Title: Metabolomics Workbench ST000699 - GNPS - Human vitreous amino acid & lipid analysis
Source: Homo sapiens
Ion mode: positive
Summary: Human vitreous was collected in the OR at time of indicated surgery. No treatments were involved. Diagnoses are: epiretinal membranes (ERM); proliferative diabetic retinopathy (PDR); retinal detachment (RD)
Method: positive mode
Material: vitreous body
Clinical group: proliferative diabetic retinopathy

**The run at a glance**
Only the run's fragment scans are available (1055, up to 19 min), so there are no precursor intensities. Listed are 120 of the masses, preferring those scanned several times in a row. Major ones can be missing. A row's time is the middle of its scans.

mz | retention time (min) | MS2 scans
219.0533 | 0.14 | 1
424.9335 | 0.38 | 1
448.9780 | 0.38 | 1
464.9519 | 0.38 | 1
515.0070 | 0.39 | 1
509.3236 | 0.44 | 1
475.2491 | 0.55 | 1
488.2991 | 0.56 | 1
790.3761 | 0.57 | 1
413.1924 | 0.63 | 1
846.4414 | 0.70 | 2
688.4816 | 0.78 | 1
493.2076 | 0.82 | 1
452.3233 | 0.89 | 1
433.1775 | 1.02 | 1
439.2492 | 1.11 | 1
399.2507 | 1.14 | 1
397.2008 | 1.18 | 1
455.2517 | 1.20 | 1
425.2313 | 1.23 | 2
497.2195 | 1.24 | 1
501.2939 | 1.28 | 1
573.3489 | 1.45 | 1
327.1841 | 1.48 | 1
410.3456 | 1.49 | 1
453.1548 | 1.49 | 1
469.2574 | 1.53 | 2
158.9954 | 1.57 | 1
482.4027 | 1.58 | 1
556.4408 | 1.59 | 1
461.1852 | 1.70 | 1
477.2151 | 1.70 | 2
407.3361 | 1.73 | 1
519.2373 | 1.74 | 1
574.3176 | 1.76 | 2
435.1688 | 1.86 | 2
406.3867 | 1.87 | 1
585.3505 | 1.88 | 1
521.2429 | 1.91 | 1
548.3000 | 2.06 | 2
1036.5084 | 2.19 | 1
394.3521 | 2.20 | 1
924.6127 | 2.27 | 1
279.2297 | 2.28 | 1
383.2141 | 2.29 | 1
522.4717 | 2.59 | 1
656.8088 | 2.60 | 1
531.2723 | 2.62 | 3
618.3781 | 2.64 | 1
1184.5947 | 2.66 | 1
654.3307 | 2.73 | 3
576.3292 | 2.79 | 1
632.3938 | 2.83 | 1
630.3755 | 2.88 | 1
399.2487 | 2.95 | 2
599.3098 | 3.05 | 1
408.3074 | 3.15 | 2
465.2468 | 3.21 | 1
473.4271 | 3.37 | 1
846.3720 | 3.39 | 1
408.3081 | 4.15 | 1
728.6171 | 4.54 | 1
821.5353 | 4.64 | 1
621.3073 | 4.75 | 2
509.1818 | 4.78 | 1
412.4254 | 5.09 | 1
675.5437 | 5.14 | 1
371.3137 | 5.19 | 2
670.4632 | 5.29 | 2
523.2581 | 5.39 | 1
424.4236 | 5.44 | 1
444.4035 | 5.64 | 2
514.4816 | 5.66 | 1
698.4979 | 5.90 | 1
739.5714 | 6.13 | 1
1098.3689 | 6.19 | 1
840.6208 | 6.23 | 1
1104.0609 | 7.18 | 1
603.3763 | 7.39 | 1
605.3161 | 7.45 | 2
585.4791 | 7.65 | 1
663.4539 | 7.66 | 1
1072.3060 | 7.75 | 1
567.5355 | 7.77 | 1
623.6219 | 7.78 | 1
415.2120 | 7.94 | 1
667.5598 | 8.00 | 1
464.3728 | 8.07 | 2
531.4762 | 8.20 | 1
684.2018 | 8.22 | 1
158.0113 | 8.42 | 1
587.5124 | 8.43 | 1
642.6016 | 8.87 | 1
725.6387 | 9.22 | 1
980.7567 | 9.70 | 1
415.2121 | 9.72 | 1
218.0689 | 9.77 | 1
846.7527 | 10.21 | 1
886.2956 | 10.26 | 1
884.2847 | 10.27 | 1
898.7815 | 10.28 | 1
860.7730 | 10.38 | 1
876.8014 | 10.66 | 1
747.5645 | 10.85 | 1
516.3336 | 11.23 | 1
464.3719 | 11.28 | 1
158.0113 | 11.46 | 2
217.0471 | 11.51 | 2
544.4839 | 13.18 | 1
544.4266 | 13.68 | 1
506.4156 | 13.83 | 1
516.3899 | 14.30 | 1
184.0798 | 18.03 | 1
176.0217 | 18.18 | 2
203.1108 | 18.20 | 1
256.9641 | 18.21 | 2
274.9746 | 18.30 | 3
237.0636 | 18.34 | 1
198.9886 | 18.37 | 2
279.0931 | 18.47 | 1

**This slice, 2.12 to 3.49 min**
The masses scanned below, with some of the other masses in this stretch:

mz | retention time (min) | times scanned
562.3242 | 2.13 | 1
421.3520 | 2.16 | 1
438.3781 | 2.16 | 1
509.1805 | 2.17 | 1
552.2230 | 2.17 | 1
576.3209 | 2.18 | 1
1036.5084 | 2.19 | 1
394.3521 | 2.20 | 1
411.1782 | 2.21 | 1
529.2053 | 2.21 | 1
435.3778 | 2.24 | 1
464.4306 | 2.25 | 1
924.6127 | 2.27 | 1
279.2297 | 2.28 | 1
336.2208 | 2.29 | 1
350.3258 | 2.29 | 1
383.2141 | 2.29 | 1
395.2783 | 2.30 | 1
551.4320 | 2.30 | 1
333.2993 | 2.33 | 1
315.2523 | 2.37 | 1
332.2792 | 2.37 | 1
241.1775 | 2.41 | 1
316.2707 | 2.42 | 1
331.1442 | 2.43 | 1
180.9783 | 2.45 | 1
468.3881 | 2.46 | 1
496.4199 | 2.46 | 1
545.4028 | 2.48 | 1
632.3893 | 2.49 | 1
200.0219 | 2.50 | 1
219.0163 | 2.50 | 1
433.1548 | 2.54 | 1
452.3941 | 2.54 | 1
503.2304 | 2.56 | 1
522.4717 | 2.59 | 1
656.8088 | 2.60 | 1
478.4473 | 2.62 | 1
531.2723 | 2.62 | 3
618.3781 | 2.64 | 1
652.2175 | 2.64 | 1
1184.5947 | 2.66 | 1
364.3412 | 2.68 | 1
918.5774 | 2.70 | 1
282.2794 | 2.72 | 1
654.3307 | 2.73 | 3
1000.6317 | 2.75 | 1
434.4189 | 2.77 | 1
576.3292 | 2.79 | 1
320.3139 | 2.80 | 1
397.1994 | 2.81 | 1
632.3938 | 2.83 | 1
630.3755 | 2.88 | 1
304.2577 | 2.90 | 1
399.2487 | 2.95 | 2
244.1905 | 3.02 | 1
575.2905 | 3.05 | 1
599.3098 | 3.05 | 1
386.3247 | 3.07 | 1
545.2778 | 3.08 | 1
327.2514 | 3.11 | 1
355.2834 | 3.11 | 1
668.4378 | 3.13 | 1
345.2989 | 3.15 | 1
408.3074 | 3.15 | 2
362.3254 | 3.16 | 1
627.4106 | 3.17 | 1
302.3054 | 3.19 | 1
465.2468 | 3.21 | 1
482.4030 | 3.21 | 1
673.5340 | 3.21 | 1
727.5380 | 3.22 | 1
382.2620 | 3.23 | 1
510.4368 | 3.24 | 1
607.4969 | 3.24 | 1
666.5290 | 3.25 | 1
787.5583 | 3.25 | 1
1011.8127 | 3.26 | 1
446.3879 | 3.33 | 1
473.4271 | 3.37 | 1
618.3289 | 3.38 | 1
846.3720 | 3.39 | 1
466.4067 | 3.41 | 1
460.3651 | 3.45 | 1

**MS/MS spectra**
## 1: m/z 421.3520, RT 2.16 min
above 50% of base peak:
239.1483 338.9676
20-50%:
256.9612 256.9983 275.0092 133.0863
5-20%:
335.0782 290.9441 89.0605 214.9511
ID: Ion formula probably C23H49O6+.

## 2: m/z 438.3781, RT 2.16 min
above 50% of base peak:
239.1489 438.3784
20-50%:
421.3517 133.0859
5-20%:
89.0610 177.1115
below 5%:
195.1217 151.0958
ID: Ion C23H52NO6+, likely [M+NH4]+ of C23H48O6; structure open.
Chance of each structure for C23H48O6 [M+NH4]+: 2-[2-[2-[2-(2-tridecoxyethoxy)ethoxy]ethoxy]ethoxy]ethanol, CCCCCCCCCCCCCOCCOCCOCCOCCOCCO, p=20%; CCCCCCCCCCCC(C)OCCOCCOCCOCCOCCO (in silico), p=8%; CC(C)CC(C)CCCC(C)CCOCCOCCOCCOCCOCCO, p=3%; none of these, p=69%
Assigned peaks: 239.1489 C10H23O6+; 421.3517 C23H49O6+ (NH3 lost); 438.3784 precursor

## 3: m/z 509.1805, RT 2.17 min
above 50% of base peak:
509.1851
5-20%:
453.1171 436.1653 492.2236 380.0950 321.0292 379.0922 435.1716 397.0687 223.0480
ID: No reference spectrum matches. Formula: undetermined. Mass differences fit C4H8 to 453.1171.

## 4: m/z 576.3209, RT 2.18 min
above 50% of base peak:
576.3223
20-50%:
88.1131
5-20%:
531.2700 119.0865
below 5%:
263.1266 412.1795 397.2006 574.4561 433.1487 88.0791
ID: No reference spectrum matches. Formula: undetermined. By mass alone: 119.0865 C9H11+, 88.1131 C5H14N+.

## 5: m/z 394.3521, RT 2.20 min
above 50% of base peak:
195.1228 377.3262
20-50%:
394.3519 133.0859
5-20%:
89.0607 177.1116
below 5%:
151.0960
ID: Ion C21H48NO5+, likely [M+NH4]+ of C21H44O5; structure open.
Chance of each structure for C21H44O5 [M+NH4]+: 2-[2-[2-(2-tridecoxyethoxy)ethoxy]ethoxy]ethanol, CCCCCCCCCCCCCOCCOCCOCCOCCO, p=26%; 2-[2-[2-[2-(11-methyldodecoxy)ethoxy]ethoxy]ethoxy]ethanol, CC(C)CCCCCCCCCCOCCOCCOCCOCCO, p=3%; none of these, p=71%
Assigned peaks: 195.1228 C8H19O5+; 377.3262 C21H45O5+ (NH3 lost); 394.3519 precursor

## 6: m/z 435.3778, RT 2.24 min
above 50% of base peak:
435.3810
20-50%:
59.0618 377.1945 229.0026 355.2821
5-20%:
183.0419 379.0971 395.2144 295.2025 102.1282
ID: Ion formula C23H51N2O5+; adduct and structure open. This ion alone may not settle the call.

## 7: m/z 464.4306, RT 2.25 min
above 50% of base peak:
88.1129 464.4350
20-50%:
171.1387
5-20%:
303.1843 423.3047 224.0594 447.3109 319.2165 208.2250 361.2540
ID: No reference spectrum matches. Formula: undetermined. By mass alone: 171.1387 C10H19O2+, 88.1129 C5H14N+.

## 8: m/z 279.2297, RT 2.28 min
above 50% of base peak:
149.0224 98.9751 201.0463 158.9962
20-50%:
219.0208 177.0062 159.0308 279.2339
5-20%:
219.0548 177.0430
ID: Ion formula probably C16H32NaO2+. This ion alone may not settle the call. Much of the strong signal is not assigned to this ion.

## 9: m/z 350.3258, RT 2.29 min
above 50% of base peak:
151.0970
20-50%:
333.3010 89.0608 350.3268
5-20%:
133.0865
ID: [M+NH4]+ of C19H40O4; a weak lead is 2-[2-(2-tridecoxyethoxy)ethoxy]ethanol, CCCCCCCCCCCCCOCCOCCOCCO or something close to it.
Assigned peaks: 151.0970 C6H15O4+; 333.3010 C19H41O4+ (NH3 lost); 350.3268 precursor

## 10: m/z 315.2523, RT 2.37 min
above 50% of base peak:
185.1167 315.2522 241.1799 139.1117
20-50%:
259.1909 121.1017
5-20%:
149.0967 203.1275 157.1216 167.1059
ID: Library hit: Dibutyl sebacate; C18H34O4; [M+H]+; CCCCOC(=O)CCCCCCCCC(=O)OCCCC.
Assigned peaks: 121.1017 C9H13+; 139.1117 C9H15O+; 149.0967 C10H13O+; 157.1216 C9H17O2+ from *CCCCC(=O)OCCCC; 167.1059 C10H15O2+; 185.1167 C10H17O3+; 241.1799 C14H25O3+ from *C(=O)CCCCCCCCC(=O)OCCCC; 315.2522 precursor

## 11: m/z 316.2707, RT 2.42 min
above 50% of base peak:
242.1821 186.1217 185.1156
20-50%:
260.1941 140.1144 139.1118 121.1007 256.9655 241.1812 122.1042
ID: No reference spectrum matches. Formula: undetermined. By mass alone: 121.1007 C9H13+.

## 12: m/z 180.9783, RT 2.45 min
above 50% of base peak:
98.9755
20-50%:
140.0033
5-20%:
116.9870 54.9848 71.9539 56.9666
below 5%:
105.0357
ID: Reads as inorganic or metal-containing ion.

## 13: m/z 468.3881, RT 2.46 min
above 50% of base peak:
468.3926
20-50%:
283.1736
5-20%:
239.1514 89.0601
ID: [M+NH4]+ of C24H50O7; a weak lead is Hexaethylene glycol monododecyl ether, CCCCCCCCCCCCOCCOCCOCCOCCOCCOCCO or something close to it.
Chance of each structure for C24H50O7 [M+NH4]+: Hexaethylene glycol monododecyl ether, CCCCCCCCCCCCOCCOCCOCCOCCOCCOCCO, p=38%; CC(C)CC(C)CC(CC(C)C)OCCOCCOCCOCCOCCOCCO, p=7%; CCCCCCCC(CCCC)OCCOCCOCCOCCOCCOCCO, p=5%; CC(C)CC(C)CC(OCCOCCOCCOCCOCCOCCO)C(C)(C)C, p=4%; none of these, p=46%
Assigned peaks: 283.1736 C12H27O7+; 468.3926 precursor

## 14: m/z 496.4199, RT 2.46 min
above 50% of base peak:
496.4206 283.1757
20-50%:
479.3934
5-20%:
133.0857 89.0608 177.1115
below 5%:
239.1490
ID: Ion C26H58NO7+, likely [M+NH4]+ of C26H54O7; structure open.
Assigned peaks: 283.1757 C12H27O7+; 479.3934 C26H55O7+ (NH3 lost); 496.4206 precursor

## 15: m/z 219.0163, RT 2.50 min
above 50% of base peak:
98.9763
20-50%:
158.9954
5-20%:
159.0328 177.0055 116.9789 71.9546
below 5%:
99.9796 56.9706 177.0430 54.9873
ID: Reads as calcium adduct ion (CaC4H9N3O5+).

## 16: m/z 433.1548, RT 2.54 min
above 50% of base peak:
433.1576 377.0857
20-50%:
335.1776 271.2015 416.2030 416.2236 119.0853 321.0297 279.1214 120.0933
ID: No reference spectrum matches. Formula: undetermined. Mass differences fit H3PO4 to 335.1776. By mass alone: 119.0853 C9H11+.

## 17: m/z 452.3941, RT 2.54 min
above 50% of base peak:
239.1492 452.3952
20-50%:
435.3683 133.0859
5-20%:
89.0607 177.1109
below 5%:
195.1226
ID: Ion C24H54NO6+, likely [M+NH4]+ of C24H50O6; structure open.
Chance of each structure for C24H50O6 [M+NH4]+: CCCCCCCCCCCCCCOCCOCCOCCOCCOCCO, p=43%; CCCCCCCCCCCCC(C)OCCOCCOCCOCCOCCO (in silico), p=5%; none of these, p=52%
Assigned peaks: 239.1492 C10H23O6+; 435.3683 C24H51O6+ (NH3 lost); 452.3952 precursor

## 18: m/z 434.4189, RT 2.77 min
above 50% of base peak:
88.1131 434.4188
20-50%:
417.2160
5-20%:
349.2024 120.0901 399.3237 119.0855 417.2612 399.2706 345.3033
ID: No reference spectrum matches. Formula: undetermined. By mass alone: 119.0855 C9H11+, 88.1131 C5H14N+.

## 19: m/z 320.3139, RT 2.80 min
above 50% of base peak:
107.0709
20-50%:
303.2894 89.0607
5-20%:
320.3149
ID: [M+NH4]+ of C18H38O3; a weak lead is 2-(2-tetradecoxyethoxy)ethanol, CCCCCCCCCCCCCCOCCOCCO or something close to it.
Assigned peaks: 107.0709 C4H11O3+; 303.2894 C18H39O3+ (NH3 lost); 320.3149 precursor

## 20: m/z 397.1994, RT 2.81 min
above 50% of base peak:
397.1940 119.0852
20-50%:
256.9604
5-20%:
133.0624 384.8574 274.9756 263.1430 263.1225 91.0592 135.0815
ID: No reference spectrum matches. Formula: undetermined. By mass alone: 135.0815 C9H11O+, 119.0852 C9H11+.

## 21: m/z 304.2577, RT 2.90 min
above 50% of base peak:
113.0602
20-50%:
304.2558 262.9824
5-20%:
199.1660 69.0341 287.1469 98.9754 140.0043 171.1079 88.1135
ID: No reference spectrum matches. Formula: undetermined. By mass alone: 69.0341 C4H5O+.

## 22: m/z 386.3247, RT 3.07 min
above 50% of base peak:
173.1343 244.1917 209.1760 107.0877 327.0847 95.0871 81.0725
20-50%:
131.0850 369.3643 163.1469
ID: Ion formula probably C22H44NO4+. This ion alone may not settle the call. Much of the strong signal is not assigned to this ion.

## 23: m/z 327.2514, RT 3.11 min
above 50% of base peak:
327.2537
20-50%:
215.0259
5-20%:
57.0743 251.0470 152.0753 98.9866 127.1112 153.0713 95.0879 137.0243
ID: Ion formula probably C19H35O4+. This scan alone may not settle the call.

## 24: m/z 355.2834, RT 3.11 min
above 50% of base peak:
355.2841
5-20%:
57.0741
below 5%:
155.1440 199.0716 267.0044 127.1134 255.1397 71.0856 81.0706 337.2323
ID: Ion formula probably C21H39O4+. This scan alone may not settle the call.

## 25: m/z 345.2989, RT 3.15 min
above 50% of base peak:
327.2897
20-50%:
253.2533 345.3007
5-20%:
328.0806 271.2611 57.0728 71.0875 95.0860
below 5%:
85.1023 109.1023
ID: A weak lead: MG 17:0, C20H40O4, [M+H]+.
Assigned peaks: 85.1023 C6H13+; 95.0860 C7H11+; 253.2533 C17H33O+ (C3H8O3 lost); 327.2897 C20H39O3+ (H2O lost); 345.3007 precursor

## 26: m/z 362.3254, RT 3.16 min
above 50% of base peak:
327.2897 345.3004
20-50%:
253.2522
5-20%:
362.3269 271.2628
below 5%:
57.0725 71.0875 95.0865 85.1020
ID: Appears at about the same time as scan 25, and together they fit one molecule, C20H40O4, as [M+H]+ there and [M+NH4]+ here. Probably MG 17:0, C20H40O4, as [M+NH4]+.
Assigned peaks: 95.0865 C7H11+; 253.2522 C17H33O+; 271.2628 C17H35O2+ (C3H9NO2 lost); 327.2897 C20H39O3+ (H2O + NH3 lost); 345.3004 C20H41O4+ (NH3 lost); 362.3269 precursor

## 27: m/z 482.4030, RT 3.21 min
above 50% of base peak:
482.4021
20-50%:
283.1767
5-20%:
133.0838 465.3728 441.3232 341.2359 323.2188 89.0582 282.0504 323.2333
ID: Ion formula probably C25H56NO7+. This spectrum alone may not be enough to confirm it.

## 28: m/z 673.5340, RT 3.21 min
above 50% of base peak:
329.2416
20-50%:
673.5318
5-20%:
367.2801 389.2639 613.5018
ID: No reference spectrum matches. Formula candidates: C37H73N2O8+ 0.12.

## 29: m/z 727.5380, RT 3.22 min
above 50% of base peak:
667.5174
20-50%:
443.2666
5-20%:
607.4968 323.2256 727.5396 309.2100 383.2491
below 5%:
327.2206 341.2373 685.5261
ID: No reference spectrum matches. Formula candidates: C40H76N2O7P+ 0.24. Mass differences fit C2H4O2 to 667.5174.

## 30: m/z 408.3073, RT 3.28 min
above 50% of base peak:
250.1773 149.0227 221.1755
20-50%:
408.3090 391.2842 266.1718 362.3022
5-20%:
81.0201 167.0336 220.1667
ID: Ion formula probably C24H42NO4+. This scan alone may not settle the call.
Chance of each structure for C24H38O4 [M+NH4]+: Bis(2-ethylhexyl) terephthalate, CCCCC(CC)COC(=O)c1ccc(C(=O)OCC(CC)CCCC)cc1, p=26%; bis(2-ethylhexyl) benzene-1,3-dicarboxylate, CCCCC(CC)COC(=O)c1cccc(C(=O)OCC(CC)CCCC)c1, p=6%; dioctyl benzene-1,4-dicarboxylate, CCCCCCCCOC(=O)c1ccc(C(=O)OCCCCCCCC)cc1, p=4%; bis(6-methylheptyl) benzene-1,3-dicarboxylate, CC(C)CCCCCOC(=O)c1cccc(C(=O)OCCCCCC(C)C)c1, p=3%; none of these, p=61%
Assigned peaks: 149.0227 C8H5O3+; 167.0336 C8H7O4+; 221.1755 C11H25O4+; 391.2842 C24H39O4+ (NH3 lost); 408.3090 precursor

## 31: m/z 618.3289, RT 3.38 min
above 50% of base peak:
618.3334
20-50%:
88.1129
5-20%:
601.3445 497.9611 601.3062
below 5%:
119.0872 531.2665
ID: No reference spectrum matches. Formula: undetermined. Mass differences fit NH3 to 601.3062. By mass alone: 88.1129 C5H14N+.

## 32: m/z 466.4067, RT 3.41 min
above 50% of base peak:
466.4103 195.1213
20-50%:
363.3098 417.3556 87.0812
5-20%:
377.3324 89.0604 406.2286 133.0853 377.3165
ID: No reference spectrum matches. Formula: undetermined. By mass alone: 89.0604 C4H9O2+, 87.0812 C5H11O+. Often a marker: 89.0604 (polyethylene glycol unit); isomers are possible.

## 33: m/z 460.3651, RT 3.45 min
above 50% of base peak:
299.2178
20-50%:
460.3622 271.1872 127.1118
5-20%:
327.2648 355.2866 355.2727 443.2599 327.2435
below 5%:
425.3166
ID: Ion formula probably C25H50NO6+. This scan alone may not settle the call.

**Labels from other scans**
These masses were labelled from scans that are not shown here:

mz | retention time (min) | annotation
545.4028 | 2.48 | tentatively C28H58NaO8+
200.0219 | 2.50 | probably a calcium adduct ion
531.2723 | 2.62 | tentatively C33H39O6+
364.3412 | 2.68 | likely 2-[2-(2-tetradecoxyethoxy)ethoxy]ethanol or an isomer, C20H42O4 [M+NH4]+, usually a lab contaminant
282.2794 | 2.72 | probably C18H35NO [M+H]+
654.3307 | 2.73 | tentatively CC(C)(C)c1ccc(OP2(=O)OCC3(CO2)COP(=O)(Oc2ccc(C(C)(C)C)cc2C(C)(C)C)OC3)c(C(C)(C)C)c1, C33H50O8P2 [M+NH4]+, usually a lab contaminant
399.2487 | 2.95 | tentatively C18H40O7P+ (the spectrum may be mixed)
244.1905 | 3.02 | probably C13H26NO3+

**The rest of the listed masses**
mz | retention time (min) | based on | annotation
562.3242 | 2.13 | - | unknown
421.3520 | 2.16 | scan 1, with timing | probably [M+H]+ of the molecule that gives 438.3781 (C23H48O6), in a PEG-type series, so probably a contaminant
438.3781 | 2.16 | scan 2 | probably C23H48O6 [M+NH4]+, in a PEG-type series, so probably a contaminant
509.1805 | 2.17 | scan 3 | unknown
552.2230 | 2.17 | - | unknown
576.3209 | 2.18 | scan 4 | unknown
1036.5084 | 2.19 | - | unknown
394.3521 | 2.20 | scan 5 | probably C21H44O5 [M+NH4]+, in a PEG-type series, so probably a contaminant
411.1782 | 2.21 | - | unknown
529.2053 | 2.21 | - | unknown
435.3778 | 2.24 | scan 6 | probably C23H51N2O5+
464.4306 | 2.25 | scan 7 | unknown
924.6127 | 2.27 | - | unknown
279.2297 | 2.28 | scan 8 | tentatively C16H32NaO2+ (the spectrum may be mixed)
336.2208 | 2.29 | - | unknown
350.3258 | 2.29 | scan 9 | tentatively 2-[2-(2-tridecoxyethoxy)ethoxy]ethanol or an isomer, C19H40O4 [M+NH4]+, usually a lab contaminant
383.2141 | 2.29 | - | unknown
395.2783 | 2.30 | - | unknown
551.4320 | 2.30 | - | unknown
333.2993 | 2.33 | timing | probably [M+H]+ of the molecule that gives 350.3258 (tentatively 2-[2-(2-tridecoxyethoxy)ethoxy]ethanol or an isomer), usually a lab contaminant
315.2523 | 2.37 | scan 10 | putatively Dibutyl sebacate, C18H34O4 [M+H]+, usually a lab contaminant
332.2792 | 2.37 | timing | probably [M+NH4]+ of the molecule that gives 315.2523 (putatively Dibutyl sebacate), usually a lab contaminant
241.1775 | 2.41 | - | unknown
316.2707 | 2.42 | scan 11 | unknown
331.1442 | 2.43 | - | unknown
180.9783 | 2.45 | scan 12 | probably an inorganic or metal-containing ion
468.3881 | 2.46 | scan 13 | tentatively Hexaethylene glycol monododecyl ether or an isomer, C24H50O7 [M+NH4]+, usually a lab contaminant
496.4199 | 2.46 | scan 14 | probably C26H54O7 [M+NH4]+, in a PEG-type series, so probably a contaminant
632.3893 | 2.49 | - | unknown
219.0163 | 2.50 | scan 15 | probably a calcium adduct ion
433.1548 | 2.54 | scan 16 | unknown
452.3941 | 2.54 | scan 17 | probably C24H50O6 [M+NH4]+, in a PEG-type series, so probably a contaminant
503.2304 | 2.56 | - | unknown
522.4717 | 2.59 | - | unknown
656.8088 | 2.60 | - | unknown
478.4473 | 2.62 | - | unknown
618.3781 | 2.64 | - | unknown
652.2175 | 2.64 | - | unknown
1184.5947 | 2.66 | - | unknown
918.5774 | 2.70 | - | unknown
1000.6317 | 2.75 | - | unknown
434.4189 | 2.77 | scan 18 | unknown
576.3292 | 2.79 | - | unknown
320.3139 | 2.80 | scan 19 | tentatively 2-(2-tetradecoxyethoxy)ethanol or an isomer, C18H38O3 [M+NH4]+, usually a lab contaminant
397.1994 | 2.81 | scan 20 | unknown
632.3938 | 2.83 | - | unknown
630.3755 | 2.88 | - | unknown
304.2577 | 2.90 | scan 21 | unknown
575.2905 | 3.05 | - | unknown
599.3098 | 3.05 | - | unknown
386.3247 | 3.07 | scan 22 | tentatively C22H44NO4+ (the spectrum may be mixed)
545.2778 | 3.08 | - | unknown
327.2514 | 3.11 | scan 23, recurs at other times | tentatively C19H35O4+ (perhaps background, or a peak's tail)
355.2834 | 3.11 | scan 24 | tentatively C21H39O4+
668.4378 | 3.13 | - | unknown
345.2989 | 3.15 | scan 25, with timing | probably [M+H]+ of the molecule that gives 362.3254 (likely MG 17:0)
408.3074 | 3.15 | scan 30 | tentatively C24H42NO4+
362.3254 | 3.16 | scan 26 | likely MG 17:0, C20H40O4 [M+NH4]+
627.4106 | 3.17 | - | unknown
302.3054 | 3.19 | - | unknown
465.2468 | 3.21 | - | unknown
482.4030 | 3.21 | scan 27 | tentatively C25H56NO7+
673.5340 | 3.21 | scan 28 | unknown
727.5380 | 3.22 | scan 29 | unknown
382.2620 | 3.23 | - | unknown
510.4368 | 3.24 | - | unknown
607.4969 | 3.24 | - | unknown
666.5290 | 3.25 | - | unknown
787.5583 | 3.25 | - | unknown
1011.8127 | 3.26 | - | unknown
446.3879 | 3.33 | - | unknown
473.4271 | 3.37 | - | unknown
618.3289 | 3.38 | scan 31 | unknown
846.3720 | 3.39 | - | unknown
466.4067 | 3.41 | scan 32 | unknown
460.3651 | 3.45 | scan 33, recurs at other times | tentatively C25H50NO6+ (perhaps background, or a peak's tail)

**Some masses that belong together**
- At 2.16 min, 2 masses probably come from one molecule, C23H48O6, in a PEG-type series, so probably a contaminant: 438.3781 [M+NH4]+ and 421.3520 [M+H]+.
- At 2.29 min, 2 masses probably come from one molecule, tentatively 2-[2-(2-tridecoxyethoxy)ethoxy]ethanol or an isomer (C19H40O4), usually a lab contaminant: 350.3258 [M+NH4]+ and 333.2993 [M+H]+.
- At 2.37 min, 2 masses probably come from one molecule, putatively Dibutyl sebacate (C18H34O4), usually a lab contaminant: 315.2523 [M+H]+ and 332.2792 [M+NH4]+.
- At 3.16 min, 2 masses probably come from one molecule, likely MG 17:0 (C20H40O4): 362.3254 [M+NH4]+ and 345.2989 [M+H]+.